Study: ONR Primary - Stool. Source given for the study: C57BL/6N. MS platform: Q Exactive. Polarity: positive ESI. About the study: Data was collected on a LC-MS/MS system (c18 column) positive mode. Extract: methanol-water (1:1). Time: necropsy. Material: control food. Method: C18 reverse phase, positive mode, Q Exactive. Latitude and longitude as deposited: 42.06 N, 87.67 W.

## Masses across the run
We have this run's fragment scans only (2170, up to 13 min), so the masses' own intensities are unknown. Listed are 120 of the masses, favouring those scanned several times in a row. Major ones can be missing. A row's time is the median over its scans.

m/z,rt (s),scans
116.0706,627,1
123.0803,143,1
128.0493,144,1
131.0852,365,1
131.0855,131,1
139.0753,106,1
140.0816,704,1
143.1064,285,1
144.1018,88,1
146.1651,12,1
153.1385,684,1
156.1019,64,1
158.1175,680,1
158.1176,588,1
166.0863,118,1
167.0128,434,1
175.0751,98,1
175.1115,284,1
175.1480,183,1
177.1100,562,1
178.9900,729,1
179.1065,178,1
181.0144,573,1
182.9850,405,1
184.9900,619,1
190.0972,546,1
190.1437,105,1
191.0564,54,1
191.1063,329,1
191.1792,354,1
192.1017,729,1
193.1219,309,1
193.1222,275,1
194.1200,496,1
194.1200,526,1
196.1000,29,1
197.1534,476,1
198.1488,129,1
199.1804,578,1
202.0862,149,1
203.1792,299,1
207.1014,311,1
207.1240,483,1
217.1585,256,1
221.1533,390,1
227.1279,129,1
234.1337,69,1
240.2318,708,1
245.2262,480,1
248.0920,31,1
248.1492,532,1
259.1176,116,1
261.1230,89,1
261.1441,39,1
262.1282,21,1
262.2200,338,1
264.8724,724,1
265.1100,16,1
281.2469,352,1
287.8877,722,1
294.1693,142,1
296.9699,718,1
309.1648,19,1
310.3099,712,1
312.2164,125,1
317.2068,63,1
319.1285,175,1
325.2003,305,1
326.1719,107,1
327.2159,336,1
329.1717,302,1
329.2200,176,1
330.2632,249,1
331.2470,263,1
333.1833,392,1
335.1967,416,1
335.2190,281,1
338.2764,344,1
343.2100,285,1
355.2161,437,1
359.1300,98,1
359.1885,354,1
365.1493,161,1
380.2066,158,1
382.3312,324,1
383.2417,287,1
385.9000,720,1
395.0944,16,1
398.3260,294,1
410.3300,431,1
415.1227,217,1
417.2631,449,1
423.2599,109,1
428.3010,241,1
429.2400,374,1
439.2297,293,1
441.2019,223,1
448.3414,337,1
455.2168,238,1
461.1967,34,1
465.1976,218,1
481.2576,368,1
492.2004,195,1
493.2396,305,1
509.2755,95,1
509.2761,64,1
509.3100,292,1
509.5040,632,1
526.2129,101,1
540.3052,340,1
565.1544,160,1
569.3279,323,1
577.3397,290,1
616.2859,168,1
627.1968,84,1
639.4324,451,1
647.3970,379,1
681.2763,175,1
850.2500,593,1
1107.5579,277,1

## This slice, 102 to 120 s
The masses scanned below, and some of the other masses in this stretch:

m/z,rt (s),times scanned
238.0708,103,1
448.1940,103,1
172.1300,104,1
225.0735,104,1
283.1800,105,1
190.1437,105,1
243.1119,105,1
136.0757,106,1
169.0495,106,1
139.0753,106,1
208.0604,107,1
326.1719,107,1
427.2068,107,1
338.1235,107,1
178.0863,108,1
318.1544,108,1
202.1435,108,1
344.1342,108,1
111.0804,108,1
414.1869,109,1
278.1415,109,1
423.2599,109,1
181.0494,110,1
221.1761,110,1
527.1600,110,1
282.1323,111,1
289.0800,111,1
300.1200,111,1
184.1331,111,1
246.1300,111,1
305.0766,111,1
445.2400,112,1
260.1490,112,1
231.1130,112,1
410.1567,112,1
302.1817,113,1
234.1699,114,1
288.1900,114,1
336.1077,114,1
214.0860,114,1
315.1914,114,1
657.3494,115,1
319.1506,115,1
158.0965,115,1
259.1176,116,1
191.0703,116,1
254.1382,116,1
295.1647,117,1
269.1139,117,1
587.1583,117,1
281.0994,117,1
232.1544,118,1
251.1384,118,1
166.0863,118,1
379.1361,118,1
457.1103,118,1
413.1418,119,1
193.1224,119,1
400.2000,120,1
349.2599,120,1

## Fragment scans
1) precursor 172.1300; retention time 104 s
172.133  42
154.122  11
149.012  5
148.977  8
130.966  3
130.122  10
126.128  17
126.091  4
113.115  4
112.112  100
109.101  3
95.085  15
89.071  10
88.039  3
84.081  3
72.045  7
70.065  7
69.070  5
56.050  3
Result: Likely formula C9H17NO2 ([M+H]+, ion C9H18NO2+).
Assigned peaks:
69.070 C5H9+
70.065 C4H8N+
72.045 C3H6NO+
95.085 C7H11+
112.112 C7H14N+
126.128 C8H16N+
130.122 C7H16NO+
154.122 C9H16NO+
172.133 precursor

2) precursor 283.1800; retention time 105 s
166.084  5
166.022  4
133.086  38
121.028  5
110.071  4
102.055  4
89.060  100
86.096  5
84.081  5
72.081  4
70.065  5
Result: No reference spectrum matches. No formula scored well. By mass alone: 133.086 C6H13O3+, 89.060 C4H9O2+, 86.096 C5H12N+.

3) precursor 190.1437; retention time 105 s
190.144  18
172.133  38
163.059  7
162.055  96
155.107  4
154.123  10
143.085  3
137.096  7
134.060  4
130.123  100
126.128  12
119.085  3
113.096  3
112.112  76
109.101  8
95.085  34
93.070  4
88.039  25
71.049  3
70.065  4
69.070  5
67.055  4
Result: Likely formula C9H19NO3 ([M+H]+, ion C9H20NO3+). Class: Carboxylic acids and derivatives.
Assigned peaks:
69.070 C5H9+
88.039 C3H6NO2+
95.085 C7H11+
109.101 C8H13+
112.112 C7H14N+
126.128 C8H16N+
130.123 C7H16NO+
137.096 C9H13O+
154.123 C9H16NO+
172.133 C9H18NO2+
190.144 precursor
Possible structures for C9H19NO3 [M+H]+ (probability):
CCCCCC(O)C(N)CC(=O)O (in silico) 12%
CCCCC(O)CC(N)CC(=O)O (in silico) 5%
something else 83%

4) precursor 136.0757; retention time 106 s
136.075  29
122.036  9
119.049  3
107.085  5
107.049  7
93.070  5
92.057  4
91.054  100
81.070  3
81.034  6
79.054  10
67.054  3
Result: The ion is C8H10NO+.
Assigned peaks:
79.054 C6H7+
81.034 C5H5O+
91.054 C7H7+
93.070 C7H9+
107.049 C7H7O+
136.075 precursor

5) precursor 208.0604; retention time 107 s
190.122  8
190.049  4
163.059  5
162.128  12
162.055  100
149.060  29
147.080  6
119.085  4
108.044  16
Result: The ion is C10H10NO4+.
Assigned peaks:
108.044 C6H6NO+
149.060 C9H9O2+
162.055 C9H8NO2+
190.049 C10H8NO3+

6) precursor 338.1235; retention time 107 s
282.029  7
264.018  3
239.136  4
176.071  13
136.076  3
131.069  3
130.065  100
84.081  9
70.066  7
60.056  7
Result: Tentatively 1-DL-(Indole-3-acetyl)-myo-inositol, O=C(Cc1c[nH]c2ccccc12)OC1C(O)C(O)C(O)C(O)C1O or a related isomer (C16H19NO7, [M+H]+).
Assigned peaks:
70.066 C4H8N+
84.081 C5H10N+
130.065 C9H8N+
176.071 C10H10NO2+
Possible structures for C16H19NO7 [M+H]+ (probability):
1-DL-(Indole-3-acetyl)-myo-inositol, O=C(Cc1c[nH]c2ccccc12)OC1C(O)C(O)C(O)C(O)C1O 26%
Iaa-glucose, O=C(Cc1c[nH]c2ccccc12)OC1OC(CO)C(O)C(O)C1O 15%
something else 59%

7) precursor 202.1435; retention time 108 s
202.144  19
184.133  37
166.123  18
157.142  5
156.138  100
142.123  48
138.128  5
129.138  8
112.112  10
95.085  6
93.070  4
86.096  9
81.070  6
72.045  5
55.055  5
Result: Likely formula C10H19NO3 ([M+H]+, ion C10H20NO3+). Class: Carboxylic acids and derivatives.
Assigned peaks:
55.055 C4H7+
72.045 C3H6NO+
81.070 C6H9+
86.096 C5H12N+
93.070 C7H9+
95.085 C7H11+
112.112 C7H14N+
138.128 C9H16N+
142.123 C8H16NO+
156.138 C9H18NO+
166.123 C10H16NO+
184.133 C10H18NO2+
202.144 precursor

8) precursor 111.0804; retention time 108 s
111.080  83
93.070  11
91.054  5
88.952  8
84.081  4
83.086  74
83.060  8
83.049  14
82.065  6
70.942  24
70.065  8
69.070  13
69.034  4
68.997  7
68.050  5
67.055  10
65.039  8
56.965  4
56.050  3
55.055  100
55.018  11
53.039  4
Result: The ion is C7H11O+.
Assigned peaks:
55.018 C3H3O+
55.055 C4H7+
65.039 C5H5+
67.055 C5H7+
69.070 C5H9+
83.049 C5H7O+
83.086 C6H11+
93.070 C7H9+
111.080 precursor

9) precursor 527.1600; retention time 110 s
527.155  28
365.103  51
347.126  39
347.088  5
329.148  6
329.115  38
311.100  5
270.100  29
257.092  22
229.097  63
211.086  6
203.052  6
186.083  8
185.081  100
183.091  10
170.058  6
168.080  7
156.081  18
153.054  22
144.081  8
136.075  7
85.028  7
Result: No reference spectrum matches. No formula scored well. By mass alone: 156.081 C11H10N+, 153.054 C8H9O3+, 144.081 C10H10N+, 85.028 C4H5O2+.

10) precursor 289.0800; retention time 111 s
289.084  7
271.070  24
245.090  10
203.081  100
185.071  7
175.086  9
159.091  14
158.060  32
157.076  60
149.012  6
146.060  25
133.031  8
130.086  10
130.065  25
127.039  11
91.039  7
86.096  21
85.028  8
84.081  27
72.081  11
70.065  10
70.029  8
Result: Best ion formula, uncertain: C14H13N2O5+.
Assigned peaks:
70.029 C3H4NO+
70.065 C4H8N+
85.028 C4H5O2+
91.039 C3H7O3+
127.039 C6H7O3+
130.065 C9H8N+
146.060 C9H8NO+
157.076 C10H9N2+
158.060 C10H8NO+
159.091 C10H11N2+
175.086 C10H11N2O+
185.071 C11H9N2O+
203.081 C11H11N2O2+
271.070 C14H11N2O4+
289.084 precursor

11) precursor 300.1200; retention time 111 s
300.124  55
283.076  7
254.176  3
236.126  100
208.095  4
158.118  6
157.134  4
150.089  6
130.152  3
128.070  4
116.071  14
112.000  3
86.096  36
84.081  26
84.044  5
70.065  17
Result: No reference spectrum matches. Candidate ion formulas, none certain: C10H23NO7P+, score 0.33; C15H19NNaO4+, score 0.14. By mass alone: 158.118 C8H16NO2+, 116.071 C5H10NO2+, 86.096 C5H12N+, 84.081 C5H10N+, 70.065 C4H8N+.

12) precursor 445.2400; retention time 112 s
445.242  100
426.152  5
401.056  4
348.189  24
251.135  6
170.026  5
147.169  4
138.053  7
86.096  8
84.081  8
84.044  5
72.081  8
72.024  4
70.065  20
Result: Best ion formula, uncertain: C21H34N4NaO5+.
Assigned peaks:
70.065 C4H8N+
72.081 C4H10N+
84.044 C4H6NO+
84.081 C5H10N+
86.096 C5H12N+
138.053 C5H9NNaO2+
251.135 C8H19N4O5+
348.189 C16H27N3NaO4+
445.242 precursor

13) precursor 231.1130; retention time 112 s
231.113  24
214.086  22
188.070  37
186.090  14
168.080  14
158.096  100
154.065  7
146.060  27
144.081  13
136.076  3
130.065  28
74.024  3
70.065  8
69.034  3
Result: Level 2: Tetrahydroharman-3-carboxylic acid | C13H14N2O2 | [M+H]+ | c12ccccc1c1c([nH]2)C(C)NC(C(=O)O)C1. Belongs to Alkaloids and derivatives > Harmala alkaloids.
Assigned peaks:
74.024 C2H4NO2+
130.065 C9H8N+ indolylmethyl (quinolinium)
144.081 C10H10N+
146.060 C9H8NO+
154.065 C11H8N+
158.096 C11H12N+
168.080 C12H10N+
188.070 C11H10NO2+
214.086 C13H12NO2+
231.113 precursor

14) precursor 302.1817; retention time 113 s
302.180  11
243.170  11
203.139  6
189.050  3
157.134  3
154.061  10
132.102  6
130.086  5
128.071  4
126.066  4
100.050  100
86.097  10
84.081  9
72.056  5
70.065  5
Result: Best ion formula, uncertain: C12H24N5O4+.
Assigned peaks:
70.065 C4H8N+
84.081 C5H10N+
86.097 C5H12N+
100.050 C3H6N3O+
128.071 C6H10NO2+
130.086 C6H12NO2+
132.102 C6H14NO2+
154.061 C6H8N3O2+
203.139 C9H19N2O3+
302.180 precursor

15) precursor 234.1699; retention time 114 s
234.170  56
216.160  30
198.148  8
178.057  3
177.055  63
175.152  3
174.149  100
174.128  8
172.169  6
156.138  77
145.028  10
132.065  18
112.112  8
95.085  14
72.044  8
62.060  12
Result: Likely formula C11H23NO4 ([M+H]+, ion C11H24NO4+).
Assigned peaks:
62.060 C2H8NO+
72.044 C3H6NO+
95.085 C7H11+
112.112 C7H14N+
132.065 C5H10NO3+
156.138 C9H18NO+
172.169 C10H22NO+
174.149 C9H20NO2+
198.148 C11H20NO2+
216.160 C11H22NO3+
234.170 precursor
Possible structures for C11H23NO4 [M+H]+ (probability):
CCCCCC(O)C(CC(=O)O)NCCO (in silico) 10%
something else 90%

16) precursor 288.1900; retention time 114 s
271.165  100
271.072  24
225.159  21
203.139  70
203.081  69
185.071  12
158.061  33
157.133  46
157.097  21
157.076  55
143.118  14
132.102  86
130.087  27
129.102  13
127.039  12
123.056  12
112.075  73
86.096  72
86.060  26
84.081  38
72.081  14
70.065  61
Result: Likely formula C13H25N3O4 ([M+H]+, ion C13H26N3O4+). Class: Carboxylic acids and derivatives.
Assigned peaks:
70.065 C4H8N+
72.081 C4H10N+
84.081 C5H10N+
86.060 C4H8NO+
86.096 C5H12N+
112.075 C6H10NO+
123.056 C6H7N2O+
127.039 C6H7O3+
129.102 C6H13N2O+
130.087 C6H12NO2+
132.102 C6H14NO2+
143.118 C7H15N2O+
157.076 C10H9N2+
157.097 C7H13N2O2+
157.133 C8H17N2O+
158.061 C10H8NO+
203.139 C9H19N2O3+
225.159 C12H21N2O2+
271.165 C13H23N2O4+

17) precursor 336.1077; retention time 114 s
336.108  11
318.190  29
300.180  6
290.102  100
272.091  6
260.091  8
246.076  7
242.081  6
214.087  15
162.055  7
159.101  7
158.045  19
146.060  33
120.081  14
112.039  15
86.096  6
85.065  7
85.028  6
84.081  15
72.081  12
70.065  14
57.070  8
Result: Best ion formula, uncertain: C16H18NO7+.
Assigned peaks:
57.070 C4H9+
70.065 C4H8N+
72.081 C4H10N+
84.081 C5H10N+
85.028 C4H5O2+
85.065 C5H9O+
86.096 C5H12N+
112.039 C5H6NO2+
120.081 C8H10N+
146.060 C9H8NO+
158.045 C6H8NO4+
162.055 C9H8NO2+
214.087 C13H12NO2+
242.081 C14H12NO3+
246.076 C13H12NO4+
260.091 C14H14NO4+
272.091 C15H14NO4+
290.102 C15H16NO5+
336.108 precursor

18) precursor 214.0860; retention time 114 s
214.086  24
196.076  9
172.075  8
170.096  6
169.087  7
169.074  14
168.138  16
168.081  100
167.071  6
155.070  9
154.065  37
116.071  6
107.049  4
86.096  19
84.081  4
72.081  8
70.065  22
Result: Appears at about the same time as scan 13, and together they fit one molecule, C13H14N2O2, as [M+H]+ there and [M+H-NH3]+ here. The ion is then C13H12NO2+.
Assigned peaks:
107.049 C7H7O+
154.065 C11H8N+
168.081 C12H10N+
170.096 C12H12N+
172.075 C11H10NO+
196.076 C13H10NO+
214.086 precursor

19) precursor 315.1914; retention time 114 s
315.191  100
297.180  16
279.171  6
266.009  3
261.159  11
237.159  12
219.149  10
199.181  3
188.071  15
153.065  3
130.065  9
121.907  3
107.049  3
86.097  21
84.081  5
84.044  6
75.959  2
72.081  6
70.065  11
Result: The ion is C15H27N2O5+.
Assigned peaks:
70.065 C4H8N+
72.081 C4H10N+
84.044 C4H6NO+
84.081 C5H10N+
86.097 C5H12N+
107.049 C7H7O+
130.065 C9H8N+
153.065 C7H9N2O2+
199.181 C11H23N2O+
219.149 C13H19N2O+
237.159 C13H21N2O2+
261.159 C15H21N2O2+
279.171 C15H23N2O3+
297.180 C15H25N2O4+
315.191 precursor

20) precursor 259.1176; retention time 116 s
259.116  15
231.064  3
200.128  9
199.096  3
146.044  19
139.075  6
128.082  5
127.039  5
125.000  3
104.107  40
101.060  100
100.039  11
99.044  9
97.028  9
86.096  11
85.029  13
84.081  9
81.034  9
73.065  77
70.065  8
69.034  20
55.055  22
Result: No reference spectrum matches. No formula scored well. By mass alone: 128.082 C5H10N3O+, 104.107 C5H14NO+, 101.060 C5H9O2+, 100.039 C4H6NO2+, 99.044 C5H7O2+, 97.028 C5H5O2+, 86.096 C5H12N+, 85.029 C4H5O2+, 84.081 C5H10N+, 81.034 C5H5O+, 73.065 C4H9O+, 70.065 C4H8N+, 69.034 C4H5O+, 55.055 C4H7+.

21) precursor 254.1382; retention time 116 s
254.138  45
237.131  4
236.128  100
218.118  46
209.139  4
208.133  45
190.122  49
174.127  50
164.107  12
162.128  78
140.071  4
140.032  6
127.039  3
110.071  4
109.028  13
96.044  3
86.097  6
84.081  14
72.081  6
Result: Likely formula C13H19NO4 ([M+H]+, ion C13H20NO4+).
Assigned peaks:
72.081 C4H10N+
84.081 C5H10N+
86.097 C5H12N+
109.028 C6H5O2+
162.128 C11H16N+
164.107 C10H14NO+
174.127 C12H16N+
190.122 C12H16NO+
208.133 C12H18NO2+
218.118 C13H16NO2+
236.128 C13H18NO3+
254.138 precursor

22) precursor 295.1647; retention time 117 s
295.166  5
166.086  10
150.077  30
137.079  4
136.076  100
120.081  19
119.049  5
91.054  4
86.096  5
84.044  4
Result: Level 2: H-Tyr-Leu-OH | C15H22N2O4 | [M+H]+ | CC(C)CC(NC(=O)C(N)Cc1ccc(O)cc1)C(=O)O Regioisomers cannot be ruled out by MS2. (Organic acids and derivatives > Carboxylic acids and derivatives).
Assigned peaks:
84.044 C4H6NO+
86.096 C5H12N+
91.054 C7H7+
119.049 C8H7O+
120.081 C8H10N+
136.076 C8H10NO+
166.086 C9H12NO2+
295.166 precursor

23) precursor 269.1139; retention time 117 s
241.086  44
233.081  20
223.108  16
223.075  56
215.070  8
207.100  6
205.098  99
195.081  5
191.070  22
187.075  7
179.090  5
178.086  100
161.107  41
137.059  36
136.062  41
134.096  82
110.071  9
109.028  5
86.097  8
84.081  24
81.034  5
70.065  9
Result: Best ion formula, uncertain: C12H17N2O5+. This scan alone may not settle the call.
Assigned peaks:
70.065 C4H8N+
81.034 C5H5O+
84.081 C5H10N+
86.097 C5H12N+
109.028 C6H5O2+
134.096 C9H12N+
137.059 C8H9O2+
161.107 C10H13N2+
178.086 C10H12NO2+
191.070 C11H11O3+
205.098 C11H13N2O2+
223.108 C11H15N2O3+
Possible structures for C12H16N2O5 [M+H]+ (probability):
NC(Cc1ccc(C(O)C(N)C(=O)O)cc1)C(=O)O 9%
NC(CCCCn1c(C=O)ccc1C(=O)O)C(=O)O (in silico) 8%
something else 83%

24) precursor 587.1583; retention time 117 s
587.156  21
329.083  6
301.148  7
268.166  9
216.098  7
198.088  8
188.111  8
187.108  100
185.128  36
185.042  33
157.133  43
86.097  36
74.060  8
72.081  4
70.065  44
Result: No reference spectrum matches. No formula scored well. By mass alone: 157.133 C8H17N2O+, 86.097 C5H12N+, 74.060 C3H8NO+, 70.065 C4H8N+.

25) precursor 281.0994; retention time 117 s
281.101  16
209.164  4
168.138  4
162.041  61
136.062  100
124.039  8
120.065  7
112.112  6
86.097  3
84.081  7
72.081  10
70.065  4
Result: Likely formula C10H12N6O4 ([M+H]+, ion C10H13N6O4+).
Assigned peaks:
72.081 C4H10N+
84.081 C5H10N+
120.065 C4H10NO3+
124.039 C6H6NO2+
136.062 C5H6N5+
162.041 C6H4N5O+
281.101 precursor
Possible structures for C10H12N6O4 [M+H]+ (probability):
3-hydroxy-2-(7H-purin-6-ylcarbamoylamino)butanoic acid, CC(O)C(NC(=O)Nc1ncnc2nc[nH]c12)C(=O)O 44%
something else 56%

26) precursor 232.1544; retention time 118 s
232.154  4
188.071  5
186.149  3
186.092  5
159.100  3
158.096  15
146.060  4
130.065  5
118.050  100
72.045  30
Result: Best ion formula, uncertain: C11H22NO4+.
Assigned peaks:
72.045 C3H6NO+
118.050 C4H8NO3+
130.065 C9H8N+
232.154 precursor

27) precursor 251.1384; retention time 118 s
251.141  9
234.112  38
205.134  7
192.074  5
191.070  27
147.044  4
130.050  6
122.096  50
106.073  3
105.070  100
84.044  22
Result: Likely formula C13H18N2O3 ([M+H]+, ion C13H19N2O3+). Class: Carboxylic acids and derivatives.
Assigned peaks:
84.044 C4H6NO+
105.070 C8H9+
122.096 C8H12N+
130.050 C5H8NO3+
147.044 C9H7O2+
191.070 C11H11O3+
205.134 C12H17N2O+
234.112 C13H16NO3+
251.141 precursor
Possible structures for C13H18N2O3 [M+H]+ (probability):
2-amino-5-oxo-5-(2-phenylethylamino)pentanoic acid, NC(CCC(=O)NCCc1ccccc1)C(=O)O (in silico) 23%
something else 77%

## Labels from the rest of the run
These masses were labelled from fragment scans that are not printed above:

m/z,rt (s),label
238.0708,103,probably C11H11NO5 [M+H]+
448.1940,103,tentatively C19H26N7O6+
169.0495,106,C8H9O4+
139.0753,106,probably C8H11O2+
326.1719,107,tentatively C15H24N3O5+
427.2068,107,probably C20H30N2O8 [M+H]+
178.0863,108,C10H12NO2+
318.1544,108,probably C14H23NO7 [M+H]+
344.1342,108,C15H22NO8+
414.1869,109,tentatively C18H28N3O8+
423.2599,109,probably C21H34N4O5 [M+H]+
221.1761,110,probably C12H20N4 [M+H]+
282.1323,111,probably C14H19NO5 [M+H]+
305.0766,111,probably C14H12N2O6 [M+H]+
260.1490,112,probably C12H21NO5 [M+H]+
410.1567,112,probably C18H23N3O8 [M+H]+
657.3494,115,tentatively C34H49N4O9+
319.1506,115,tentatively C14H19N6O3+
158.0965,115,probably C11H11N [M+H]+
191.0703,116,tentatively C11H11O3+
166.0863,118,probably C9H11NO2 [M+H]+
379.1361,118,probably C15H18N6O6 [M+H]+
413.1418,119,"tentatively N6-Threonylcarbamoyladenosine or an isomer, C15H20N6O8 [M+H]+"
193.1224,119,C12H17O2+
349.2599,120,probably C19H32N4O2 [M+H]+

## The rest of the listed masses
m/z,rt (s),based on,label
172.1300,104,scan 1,probably C9H17NO2 [M+H]+
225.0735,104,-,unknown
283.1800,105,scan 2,unknown
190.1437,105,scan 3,probably C9H19NO3 [M+H]+
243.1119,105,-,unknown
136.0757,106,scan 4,C8H10NO+
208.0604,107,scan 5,C10H10NO4+
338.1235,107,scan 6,"tentatively 1-DL-(Indole-3-acetyl)-myo-inositol or an isomer, C16H19NO7 [M+H]+"
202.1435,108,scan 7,probably C10H19NO3 [M+H]+
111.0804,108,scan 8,C7H11O+
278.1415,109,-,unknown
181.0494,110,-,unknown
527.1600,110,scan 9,unknown
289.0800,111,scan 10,tentatively C14H13N2O5+
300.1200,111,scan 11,unknown
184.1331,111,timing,probably [M+H-H2O]+ of the molecule that gives 202.1435 (C10H19NO3)
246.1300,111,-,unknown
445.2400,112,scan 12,tentatively C21H34N4NaO5+
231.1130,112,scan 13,"putatively Tetrahydroharman-3-carboxylic acid, C13H14N2O2 [M+H]+"
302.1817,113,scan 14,tentatively C12H24N5O4+
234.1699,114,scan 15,probably C11H23NO4 [M+H]+
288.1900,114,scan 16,probably C13H25N3O4 [M+H]+
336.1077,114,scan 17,tentatively C16H18NO7+
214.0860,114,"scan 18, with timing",probably [M+H-NH3]+ of the molecule that gives 231.1130 (putatively Tetrahydroharman-3-carboxylic acid)
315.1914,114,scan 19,C15H27N2O5+
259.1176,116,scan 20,unknown
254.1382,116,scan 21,probably C13H19NO4 [M+H]+
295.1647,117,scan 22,"putatively H-Tyr-Leu-OH or an isomer, C15H22N2O4 [M+H]+"
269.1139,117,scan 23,tentatively C12H17N2O5+
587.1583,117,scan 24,unknown
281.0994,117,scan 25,probably C10H12N6O4 [M+H]+
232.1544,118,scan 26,tentatively C11H22NO4+
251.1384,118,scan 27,probably C13H18N2O3 [M+H]+
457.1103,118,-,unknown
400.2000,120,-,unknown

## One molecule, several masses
- At 108 s, 2 masses probably come from one molecule, C10H19NO3: 202.1435 [M+H]+ and 184.1331 [M+H-H2O]+.
- At 112 s, 2 masses probably come from one molecule, putatively Tetrahydroharman-3-carboxylic acid (C13H14N2O2): 231.1130 [M+H]+ and 214.0860 [M+H-NH3]+.